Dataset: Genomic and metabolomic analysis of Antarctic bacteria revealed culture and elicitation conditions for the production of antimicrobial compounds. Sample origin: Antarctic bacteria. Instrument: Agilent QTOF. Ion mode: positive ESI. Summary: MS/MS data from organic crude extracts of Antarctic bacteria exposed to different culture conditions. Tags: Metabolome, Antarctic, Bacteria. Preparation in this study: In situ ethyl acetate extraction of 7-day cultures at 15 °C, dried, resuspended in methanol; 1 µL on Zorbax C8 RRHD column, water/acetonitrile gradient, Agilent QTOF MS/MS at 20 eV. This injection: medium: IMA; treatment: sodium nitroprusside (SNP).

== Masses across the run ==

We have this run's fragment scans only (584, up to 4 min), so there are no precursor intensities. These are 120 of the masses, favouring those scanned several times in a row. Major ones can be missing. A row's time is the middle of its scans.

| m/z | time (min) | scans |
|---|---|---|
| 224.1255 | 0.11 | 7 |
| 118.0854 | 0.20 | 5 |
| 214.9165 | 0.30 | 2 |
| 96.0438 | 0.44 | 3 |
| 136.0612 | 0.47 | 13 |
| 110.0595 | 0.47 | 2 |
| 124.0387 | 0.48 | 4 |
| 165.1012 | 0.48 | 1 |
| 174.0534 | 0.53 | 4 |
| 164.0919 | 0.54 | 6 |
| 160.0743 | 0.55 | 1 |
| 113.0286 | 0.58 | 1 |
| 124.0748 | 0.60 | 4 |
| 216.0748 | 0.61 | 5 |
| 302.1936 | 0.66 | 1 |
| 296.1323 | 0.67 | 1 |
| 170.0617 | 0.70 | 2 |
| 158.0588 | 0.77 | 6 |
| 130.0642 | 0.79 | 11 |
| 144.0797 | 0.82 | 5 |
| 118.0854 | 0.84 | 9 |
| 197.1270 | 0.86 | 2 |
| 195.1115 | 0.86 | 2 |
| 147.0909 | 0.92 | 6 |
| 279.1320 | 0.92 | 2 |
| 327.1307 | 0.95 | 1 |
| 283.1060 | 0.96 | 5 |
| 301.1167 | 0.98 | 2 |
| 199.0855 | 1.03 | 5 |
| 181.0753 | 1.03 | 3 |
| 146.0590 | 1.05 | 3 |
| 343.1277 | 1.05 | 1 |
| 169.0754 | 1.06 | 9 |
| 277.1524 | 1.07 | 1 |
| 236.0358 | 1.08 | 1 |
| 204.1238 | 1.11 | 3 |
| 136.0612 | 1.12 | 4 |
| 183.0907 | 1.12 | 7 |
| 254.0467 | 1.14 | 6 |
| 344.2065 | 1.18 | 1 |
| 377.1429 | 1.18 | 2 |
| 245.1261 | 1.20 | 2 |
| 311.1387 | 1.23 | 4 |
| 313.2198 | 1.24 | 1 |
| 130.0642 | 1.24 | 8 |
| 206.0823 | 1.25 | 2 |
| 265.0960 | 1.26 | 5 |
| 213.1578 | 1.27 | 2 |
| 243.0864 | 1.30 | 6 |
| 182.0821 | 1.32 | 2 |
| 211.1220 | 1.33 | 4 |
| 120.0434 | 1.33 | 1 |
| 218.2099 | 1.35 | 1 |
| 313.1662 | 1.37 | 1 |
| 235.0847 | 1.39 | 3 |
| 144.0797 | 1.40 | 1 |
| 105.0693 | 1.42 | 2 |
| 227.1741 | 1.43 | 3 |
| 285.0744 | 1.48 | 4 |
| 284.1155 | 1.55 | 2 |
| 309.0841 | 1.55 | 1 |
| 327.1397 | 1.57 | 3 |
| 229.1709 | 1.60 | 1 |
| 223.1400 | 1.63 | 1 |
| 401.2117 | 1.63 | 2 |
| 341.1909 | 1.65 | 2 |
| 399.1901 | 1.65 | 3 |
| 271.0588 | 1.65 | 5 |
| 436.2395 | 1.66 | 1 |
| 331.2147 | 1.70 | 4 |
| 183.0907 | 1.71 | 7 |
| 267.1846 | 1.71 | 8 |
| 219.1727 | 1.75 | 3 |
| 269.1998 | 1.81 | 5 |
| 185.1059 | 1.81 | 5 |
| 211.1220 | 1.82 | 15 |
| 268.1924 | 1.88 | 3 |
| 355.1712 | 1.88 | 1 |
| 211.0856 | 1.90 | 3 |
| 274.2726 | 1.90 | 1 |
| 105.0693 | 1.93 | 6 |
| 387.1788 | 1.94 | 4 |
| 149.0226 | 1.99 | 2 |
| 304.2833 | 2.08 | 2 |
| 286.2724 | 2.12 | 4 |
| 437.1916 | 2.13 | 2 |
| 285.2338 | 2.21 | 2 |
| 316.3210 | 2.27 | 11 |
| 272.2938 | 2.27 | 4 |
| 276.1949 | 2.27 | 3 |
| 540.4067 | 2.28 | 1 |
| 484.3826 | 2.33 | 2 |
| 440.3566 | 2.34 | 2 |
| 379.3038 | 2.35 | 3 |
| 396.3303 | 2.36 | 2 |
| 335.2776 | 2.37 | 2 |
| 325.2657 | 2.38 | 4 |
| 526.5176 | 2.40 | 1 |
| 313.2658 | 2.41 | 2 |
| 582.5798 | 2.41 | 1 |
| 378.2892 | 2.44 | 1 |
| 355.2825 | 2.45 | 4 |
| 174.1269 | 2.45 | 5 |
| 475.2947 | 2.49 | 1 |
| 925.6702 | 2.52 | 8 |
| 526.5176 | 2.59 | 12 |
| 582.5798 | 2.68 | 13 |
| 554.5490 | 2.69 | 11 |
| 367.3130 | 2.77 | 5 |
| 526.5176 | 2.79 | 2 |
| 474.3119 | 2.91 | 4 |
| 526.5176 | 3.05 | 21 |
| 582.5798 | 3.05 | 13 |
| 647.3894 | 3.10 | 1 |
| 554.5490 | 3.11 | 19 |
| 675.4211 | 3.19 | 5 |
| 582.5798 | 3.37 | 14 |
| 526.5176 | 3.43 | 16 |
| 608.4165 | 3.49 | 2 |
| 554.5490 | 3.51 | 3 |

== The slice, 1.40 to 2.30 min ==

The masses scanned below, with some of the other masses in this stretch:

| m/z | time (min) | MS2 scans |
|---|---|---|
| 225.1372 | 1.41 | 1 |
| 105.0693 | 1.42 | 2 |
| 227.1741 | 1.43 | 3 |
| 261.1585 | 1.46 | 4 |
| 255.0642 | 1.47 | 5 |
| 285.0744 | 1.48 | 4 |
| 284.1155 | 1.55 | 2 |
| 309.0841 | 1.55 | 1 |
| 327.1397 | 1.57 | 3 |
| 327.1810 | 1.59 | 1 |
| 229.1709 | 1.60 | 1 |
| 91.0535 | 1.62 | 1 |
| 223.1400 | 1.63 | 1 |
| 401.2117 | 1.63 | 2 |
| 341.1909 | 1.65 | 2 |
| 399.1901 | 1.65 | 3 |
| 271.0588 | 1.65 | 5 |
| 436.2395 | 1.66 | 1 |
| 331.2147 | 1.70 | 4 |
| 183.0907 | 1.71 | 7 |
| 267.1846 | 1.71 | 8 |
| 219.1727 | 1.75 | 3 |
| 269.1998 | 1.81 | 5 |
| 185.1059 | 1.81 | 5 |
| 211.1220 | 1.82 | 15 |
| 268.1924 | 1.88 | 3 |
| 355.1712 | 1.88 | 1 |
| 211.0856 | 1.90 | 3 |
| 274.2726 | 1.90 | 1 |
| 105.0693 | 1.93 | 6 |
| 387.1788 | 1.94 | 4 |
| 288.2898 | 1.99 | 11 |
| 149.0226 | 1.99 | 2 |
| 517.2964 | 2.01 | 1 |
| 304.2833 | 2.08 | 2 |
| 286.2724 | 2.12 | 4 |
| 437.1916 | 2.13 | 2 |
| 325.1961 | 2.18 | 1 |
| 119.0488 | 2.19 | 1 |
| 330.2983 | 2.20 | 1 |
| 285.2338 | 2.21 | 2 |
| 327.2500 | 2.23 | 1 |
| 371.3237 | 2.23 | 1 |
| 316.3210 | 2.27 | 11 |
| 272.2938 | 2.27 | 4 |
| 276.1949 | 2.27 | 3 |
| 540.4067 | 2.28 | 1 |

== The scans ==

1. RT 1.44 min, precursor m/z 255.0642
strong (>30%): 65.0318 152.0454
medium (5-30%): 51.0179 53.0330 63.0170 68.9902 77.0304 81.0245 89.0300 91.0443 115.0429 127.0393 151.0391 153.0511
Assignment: Composition C15H11O4+; not identified further. A better scan would help confirm this. Some main peaks are unassigned, so the spectrum may be mixed.

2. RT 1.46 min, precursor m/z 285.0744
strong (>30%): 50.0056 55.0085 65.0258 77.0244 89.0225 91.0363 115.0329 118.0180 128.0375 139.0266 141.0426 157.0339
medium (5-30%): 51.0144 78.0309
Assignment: Composition C16H13O5+; not identified further. A better scan would help confirm this. Some main peaks are unassigned, so the spectrum may be mixed.

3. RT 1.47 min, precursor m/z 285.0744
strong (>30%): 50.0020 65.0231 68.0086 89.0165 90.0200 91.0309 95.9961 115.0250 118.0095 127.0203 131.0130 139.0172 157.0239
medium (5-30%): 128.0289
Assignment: Composition C16H13O5+; not identified further. A better scan would help confirm this. Some main peaks are unassigned, so the spectrum may be mixed.

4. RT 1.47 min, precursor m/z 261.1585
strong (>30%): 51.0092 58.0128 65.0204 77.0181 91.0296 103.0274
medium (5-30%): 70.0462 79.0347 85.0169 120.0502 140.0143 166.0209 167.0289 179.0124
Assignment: Best ion formula, uncertain: C15H21N2O2+. A better scan would help confirm this. Some main peaks are unassigned, so the spectrum may be mixed.

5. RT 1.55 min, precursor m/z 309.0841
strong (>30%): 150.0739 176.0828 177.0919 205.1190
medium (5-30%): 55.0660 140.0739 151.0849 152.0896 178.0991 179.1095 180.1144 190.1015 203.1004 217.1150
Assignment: Composition C17H13N2O4+; not identified further. A better scan would help confirm this. Some main peaks are unassigned, so the spectrum may be mixed.

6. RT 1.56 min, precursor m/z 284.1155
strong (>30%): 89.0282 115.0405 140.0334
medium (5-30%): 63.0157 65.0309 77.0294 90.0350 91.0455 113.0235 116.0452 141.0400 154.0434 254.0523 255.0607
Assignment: Composition C19H14N3+; not identified further. A better scan would help confirm this. Some main peaks are unassigned, so the spectrum may be mixed.

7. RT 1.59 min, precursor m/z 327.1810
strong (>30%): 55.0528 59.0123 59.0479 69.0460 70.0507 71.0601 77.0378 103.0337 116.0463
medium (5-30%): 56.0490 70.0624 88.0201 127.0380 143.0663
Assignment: Fragments with one fitting formula: 71.0601 C3H7N2+, 69.0460 C3H5N2+, 59.0479 C3H7O+, 59.0123 C2H3O2+, 56.0490 C3H6N+, 55.0528 C4H7+.

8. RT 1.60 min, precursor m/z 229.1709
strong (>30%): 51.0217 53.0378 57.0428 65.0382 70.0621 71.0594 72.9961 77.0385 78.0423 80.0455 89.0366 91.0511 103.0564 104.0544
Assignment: Fragments with one fitting formula: 77.0385 C6H5+, 71.0594 C3H7N2+.

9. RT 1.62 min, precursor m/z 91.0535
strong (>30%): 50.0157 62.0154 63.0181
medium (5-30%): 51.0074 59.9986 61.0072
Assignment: Best ion formula, uncertain: C7H7+. (p = 0.83)

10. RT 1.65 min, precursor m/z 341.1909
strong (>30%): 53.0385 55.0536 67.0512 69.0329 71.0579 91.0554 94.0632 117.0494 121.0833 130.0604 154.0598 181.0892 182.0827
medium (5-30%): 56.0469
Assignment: Fragments with one fitting formula: 55.0536 C4H7+.

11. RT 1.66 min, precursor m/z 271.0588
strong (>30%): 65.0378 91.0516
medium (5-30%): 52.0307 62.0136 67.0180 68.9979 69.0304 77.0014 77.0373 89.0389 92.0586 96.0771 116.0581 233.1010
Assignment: Composition C15H11O5+; not identified further. (p = 0.99).
Fragment ions: m/z 65.0378 C5H5+; m/z 67.0180 C4H3O+; m/z 68.9979 C3HO2+; m/z 77.0373 C6H5+; m/z 89.0389 C7H5+

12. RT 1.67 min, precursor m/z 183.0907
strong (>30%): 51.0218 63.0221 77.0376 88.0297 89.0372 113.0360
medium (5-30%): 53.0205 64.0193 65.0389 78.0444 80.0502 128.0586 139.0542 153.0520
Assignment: Composition C12H11N2+; not identified further. (p = 1.00).
Fragment ions: m/z 51.0218 C4H3+; m/z 63.0221 C5H3+; m/z 64.0193 C4H2N+; m/z 65.0389 C5H5+; m/z 77.0376 C6H5+; m/z 80.0502 C5H6N+; m/z 89.0372 C7H5+ (C5H6N2 lost); m/z 139.0542 C11H7+ (CH4N2 lost)

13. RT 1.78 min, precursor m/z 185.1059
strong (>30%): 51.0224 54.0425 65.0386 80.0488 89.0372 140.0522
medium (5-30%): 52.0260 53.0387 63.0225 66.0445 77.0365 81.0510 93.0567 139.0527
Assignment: Likely formula C12H12N2 ([M+H]+, ion C12H13N2+). (p = 0.97).
Fragment ions: m/z 51.0224 C4H3+; m/z 53.0387 C4H5+; m/z 63.0225 C5H3+; m/z 65.0386 C5H5+; m/z 80.0488 C5H6N+; m/z 89.0372 C7H5+ (C5H8N2 lost); m/z 139.0527 C11H7+ (CH6N2 lost)

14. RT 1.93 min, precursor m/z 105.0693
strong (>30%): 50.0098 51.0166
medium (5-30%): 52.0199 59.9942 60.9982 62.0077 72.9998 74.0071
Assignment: Composition C8H9+; not identified further. Some main peaks are unassigned, so the spectrum may be mixed.

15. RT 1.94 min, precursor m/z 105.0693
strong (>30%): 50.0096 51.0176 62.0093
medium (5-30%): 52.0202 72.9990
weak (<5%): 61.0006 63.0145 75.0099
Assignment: Composition C8H9+; not identified further. Some main peaks are unassigned, so the spectrum may be mixed.

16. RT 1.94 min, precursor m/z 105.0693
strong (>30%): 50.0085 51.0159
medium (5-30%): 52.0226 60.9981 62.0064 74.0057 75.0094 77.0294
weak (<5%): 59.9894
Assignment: Composition C8H9+; not identified further. Some main peaks are unassigned, so the spectrum may be mixed.

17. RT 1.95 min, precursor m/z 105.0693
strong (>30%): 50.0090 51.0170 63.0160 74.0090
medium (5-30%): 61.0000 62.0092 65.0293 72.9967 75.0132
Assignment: Composition C8H9+; not identified further. Some main peaks are unassigned, so the spectrum may be mixed.

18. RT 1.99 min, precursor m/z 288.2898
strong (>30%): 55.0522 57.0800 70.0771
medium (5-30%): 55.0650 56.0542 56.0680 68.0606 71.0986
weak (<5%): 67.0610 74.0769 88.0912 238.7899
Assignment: Best ion formula, uncertain: C17H38NO2+. A better scan would help confirm this. Some main peaks are unassigned, so the spectrum may be mixed.

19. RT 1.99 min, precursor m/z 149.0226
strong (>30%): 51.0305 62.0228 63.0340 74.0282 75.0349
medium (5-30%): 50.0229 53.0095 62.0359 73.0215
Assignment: Best ion formula, uncertain: C8H5O3+. Some main peaks are unassigned, so the spectrum may be mixed.

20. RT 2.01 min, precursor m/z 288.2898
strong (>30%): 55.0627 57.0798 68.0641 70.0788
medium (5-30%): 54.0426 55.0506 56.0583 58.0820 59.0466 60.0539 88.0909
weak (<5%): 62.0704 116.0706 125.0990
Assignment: Best ion formula, uncertain: C17H38NO2+. A better scan would help confirm this. Some main peaks are unassigned, so the spectrum may be mixed.

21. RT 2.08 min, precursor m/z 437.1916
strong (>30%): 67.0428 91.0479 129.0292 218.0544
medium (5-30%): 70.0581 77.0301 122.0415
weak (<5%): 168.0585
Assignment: Best ion formula, uncertain: C24H30NaO6+. A better scan would help confirm this. Some main peaks are unassigned, so the spectrum may be mixed.

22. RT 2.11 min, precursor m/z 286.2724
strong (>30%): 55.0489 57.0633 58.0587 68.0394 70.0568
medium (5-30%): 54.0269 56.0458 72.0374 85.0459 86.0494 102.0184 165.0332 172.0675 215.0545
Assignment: Best ion formula, uncertain: C17H36NO2+. Some main peaks are unassigned, so the spectrum may be mixed.

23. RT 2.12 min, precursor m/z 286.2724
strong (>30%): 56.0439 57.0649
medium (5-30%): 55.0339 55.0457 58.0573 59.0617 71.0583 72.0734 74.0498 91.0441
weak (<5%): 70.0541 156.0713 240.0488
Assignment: Composition C17H36NO2+; not identified further. A better scan would help confirm this. Some main peaks are unassigned, so the spectrum may be mixed.

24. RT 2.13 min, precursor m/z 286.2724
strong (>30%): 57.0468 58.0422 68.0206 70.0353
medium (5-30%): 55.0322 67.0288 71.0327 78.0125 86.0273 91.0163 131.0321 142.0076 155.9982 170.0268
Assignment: Best ion formula, uncertain: C17H36NO2+. Some main peaks are unassigned, so the spectrum may be mixed.

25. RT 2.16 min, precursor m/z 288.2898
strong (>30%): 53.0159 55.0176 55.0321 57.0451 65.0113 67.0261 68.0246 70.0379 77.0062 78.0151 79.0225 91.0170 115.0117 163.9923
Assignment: Best ion formula, uncertain: C17H38NO2+. A better scan would help confirm this. Some main peaks are unassigned, so the spectrum may be mixed.

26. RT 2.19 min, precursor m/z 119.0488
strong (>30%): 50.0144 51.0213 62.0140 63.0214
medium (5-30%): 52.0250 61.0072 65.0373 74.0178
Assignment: Composition C8H7O+; not identified further. (p = 1.00).
Fragment ions: m/z 51.0213 C4H3+ (C4H4O lost); m/z 63.0214 C5H3+ (C3H4O lost); m/z 65.0373 C5H5+ (C3H2O lost)

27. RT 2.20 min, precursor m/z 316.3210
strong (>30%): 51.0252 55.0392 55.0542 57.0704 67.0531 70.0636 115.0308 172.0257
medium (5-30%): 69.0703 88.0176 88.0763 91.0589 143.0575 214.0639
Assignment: Best ion formula, uncertain: C19H42NO2+. (p = 0.86).
Fragment ions: m/z 55.0542 C4H7+; m/z 57.0704 C4H9+; m/z 67.0531 C5H7+; m/z 69.0703 C5H9+; m/z 70.0636 C4H8N+; m/z 88.0763 C4H10NO+

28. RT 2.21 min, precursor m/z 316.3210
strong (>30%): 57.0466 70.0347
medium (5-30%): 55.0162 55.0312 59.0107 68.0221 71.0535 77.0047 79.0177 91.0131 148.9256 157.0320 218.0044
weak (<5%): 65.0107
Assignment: Composition C19H42NO2+; not identified further. A better scan would help confirm this. Some main peaks are unassigned, so the spectrum may be mixed.

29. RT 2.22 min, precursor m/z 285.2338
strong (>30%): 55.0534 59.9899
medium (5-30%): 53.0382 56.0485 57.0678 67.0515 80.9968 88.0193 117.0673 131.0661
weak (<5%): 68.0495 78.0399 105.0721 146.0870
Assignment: Formula candidates: C16H33N2S+, score 0.14. Fragments with one fitting formula: 56.0485 C3H6N+, 55.0534 C4H7+.

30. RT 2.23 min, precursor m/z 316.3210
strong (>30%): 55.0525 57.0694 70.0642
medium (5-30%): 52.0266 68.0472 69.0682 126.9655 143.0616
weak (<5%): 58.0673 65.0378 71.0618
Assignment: Tentatively 2-[2-hydroxyethyl(pentadecyl)amino]ethanol, CCCCCCCCCCCCCCCN(CCO)CCO or a related isomer (C19H41NO2, [M+H]+). (p = 0.54). Likely class: Organonitrogen compounds.
Fragment ions: m/z 55.0525 C4H7+; m/z 57.0694 C4H9+; m/z 65.0378 C5H5+; m/z 69.0682 C5H9+; m/z 70.0642 C4H8N+

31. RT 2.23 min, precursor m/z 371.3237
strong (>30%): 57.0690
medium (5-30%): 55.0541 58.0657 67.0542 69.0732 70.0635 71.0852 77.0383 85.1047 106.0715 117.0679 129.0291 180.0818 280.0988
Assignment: Composition C21H43N2O3+; not identified further. (p = 0.99).
Fragment ions: m/z 55.0541 C4H7+; m/z 57.0690 C4H9+; m/z 58.0657 C3H8N+; m/z 67.0542 C5H7+; m/z 70.0635 C4H8N+; m/z 71.0852 C5H11+; m/z 77.0383 C6H5+; m/z 117.0679 C9H9+

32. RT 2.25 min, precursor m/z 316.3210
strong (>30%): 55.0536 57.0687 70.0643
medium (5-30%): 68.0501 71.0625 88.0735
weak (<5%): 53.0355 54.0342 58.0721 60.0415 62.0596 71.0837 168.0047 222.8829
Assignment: Tentatively 2-[2-hydroxyethyl(pentadecyl)amino]ethanol, CCCCCCCCCCCCCCCN(CCO)CCO or a related isomer (C19H41NO2, [M+H]+). (p = 0.55). Likely class: Organonitrogen compounds.
Fragment ions: m/z 55.0536 C4H7+; m/z 57.0687 C4H9+; m/z 68.0501 C4H6N+; m/z 70.0643 C4H8N+

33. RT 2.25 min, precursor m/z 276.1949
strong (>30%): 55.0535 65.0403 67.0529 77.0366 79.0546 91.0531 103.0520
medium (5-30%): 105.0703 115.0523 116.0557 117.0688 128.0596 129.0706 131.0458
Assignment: Likely formula C17H25NO2 ([M+H]+, ion C17H26NO2+). A better scan would help confirm this. (p = 0.85).
Fragment ions: m/z 55.0535 C4H7+; m/z 67.0529 C5H7+; m/z 79.0546 C6H7+; m/z 91.0531 C7H7+; m/z 105.0703 C8H9+; m/z 115.0523 C9H7+; m/z 117.0688 C9H9+; m/z 129.0706 C10H9+

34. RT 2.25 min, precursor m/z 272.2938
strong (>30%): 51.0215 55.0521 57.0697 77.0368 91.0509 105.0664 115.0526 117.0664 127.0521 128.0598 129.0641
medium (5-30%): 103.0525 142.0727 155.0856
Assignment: Best ion formula, uncertain: C17H38NO+. A better scan would help confirm this. Some main peaks are unassigned, so the spectrum may be mixed.

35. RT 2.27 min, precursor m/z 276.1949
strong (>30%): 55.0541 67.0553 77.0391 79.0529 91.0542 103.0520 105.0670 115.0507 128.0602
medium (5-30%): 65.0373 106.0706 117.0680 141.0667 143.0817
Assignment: Composition C17H26NO2+; not identified further.

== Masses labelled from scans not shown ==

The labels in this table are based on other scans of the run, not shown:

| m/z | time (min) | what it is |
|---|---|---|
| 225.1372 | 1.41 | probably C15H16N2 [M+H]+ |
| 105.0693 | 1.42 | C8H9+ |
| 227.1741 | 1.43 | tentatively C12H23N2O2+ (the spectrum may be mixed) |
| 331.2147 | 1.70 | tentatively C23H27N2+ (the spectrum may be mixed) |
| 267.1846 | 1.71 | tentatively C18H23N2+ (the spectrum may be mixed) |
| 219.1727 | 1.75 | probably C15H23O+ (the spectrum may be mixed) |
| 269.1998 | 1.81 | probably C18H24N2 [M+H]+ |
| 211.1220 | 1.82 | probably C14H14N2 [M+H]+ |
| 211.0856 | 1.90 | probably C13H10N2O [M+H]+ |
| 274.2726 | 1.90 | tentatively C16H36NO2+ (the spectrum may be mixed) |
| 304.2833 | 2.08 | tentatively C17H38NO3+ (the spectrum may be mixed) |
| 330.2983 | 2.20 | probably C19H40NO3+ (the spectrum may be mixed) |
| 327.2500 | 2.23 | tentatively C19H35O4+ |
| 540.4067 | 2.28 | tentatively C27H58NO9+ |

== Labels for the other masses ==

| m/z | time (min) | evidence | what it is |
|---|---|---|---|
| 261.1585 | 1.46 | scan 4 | tentatively C15H21N2O2+ (the spectrum may be mixed) |
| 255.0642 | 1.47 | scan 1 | probably C15H11O4+ (the spectrum may be mixed) |
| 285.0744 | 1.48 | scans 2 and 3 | probably C16H13O5+ (the spectrum may be mixed) |
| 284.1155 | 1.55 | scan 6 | probably C19H14N3+ (the spectrum may be mixed) |
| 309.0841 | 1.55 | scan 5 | probably C17H13N2O4+ (the spectrum may be mixed) |
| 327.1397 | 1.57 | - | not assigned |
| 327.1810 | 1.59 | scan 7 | not assigned |
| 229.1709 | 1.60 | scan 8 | not assigned |
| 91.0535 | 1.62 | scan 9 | tentatively C7H7+ |
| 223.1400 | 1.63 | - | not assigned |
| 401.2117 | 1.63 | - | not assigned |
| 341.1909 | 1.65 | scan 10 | not assigned |
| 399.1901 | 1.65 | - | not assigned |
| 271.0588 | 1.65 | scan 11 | C15H11O5+ |
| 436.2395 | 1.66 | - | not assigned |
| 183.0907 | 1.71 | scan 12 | C12H11N2+ |
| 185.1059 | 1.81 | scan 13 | probably C12H12N2 [M+H]+ |
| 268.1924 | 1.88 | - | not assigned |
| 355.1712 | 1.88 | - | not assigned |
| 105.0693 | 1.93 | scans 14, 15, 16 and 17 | probably C8H9+ (the spectrum may be mixed) |
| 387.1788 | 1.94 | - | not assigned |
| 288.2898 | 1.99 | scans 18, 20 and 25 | tentatively C17H38NO2+ (the spectrum may be mixed) |
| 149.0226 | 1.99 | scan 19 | tentatively C8H5O3+ (the spectrum may be mixed) |
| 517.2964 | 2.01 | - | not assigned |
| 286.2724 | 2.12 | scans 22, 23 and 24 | tentatively C17H36NO2+ (the spectrum may be mixed) |
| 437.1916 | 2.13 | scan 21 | tentatively C24H30NaO6+ (the spectrum may be mixed) |
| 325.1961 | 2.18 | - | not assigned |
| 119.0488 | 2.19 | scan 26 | C8H7O+ |
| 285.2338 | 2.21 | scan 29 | not assigned |
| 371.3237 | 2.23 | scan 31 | C21H43N2O3+ |
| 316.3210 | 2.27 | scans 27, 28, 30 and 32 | tentatively 2-[2-hydroxyethyl(pentadecyl)amino]ethanol or an isomer, C19H41NO2 [M+H]+, usually a lab contaminant |
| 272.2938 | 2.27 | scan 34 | tentatively C17H38NO+ (the spectrum may be mixed) |
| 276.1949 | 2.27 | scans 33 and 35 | probably C17H25NO2 [M+H]+ |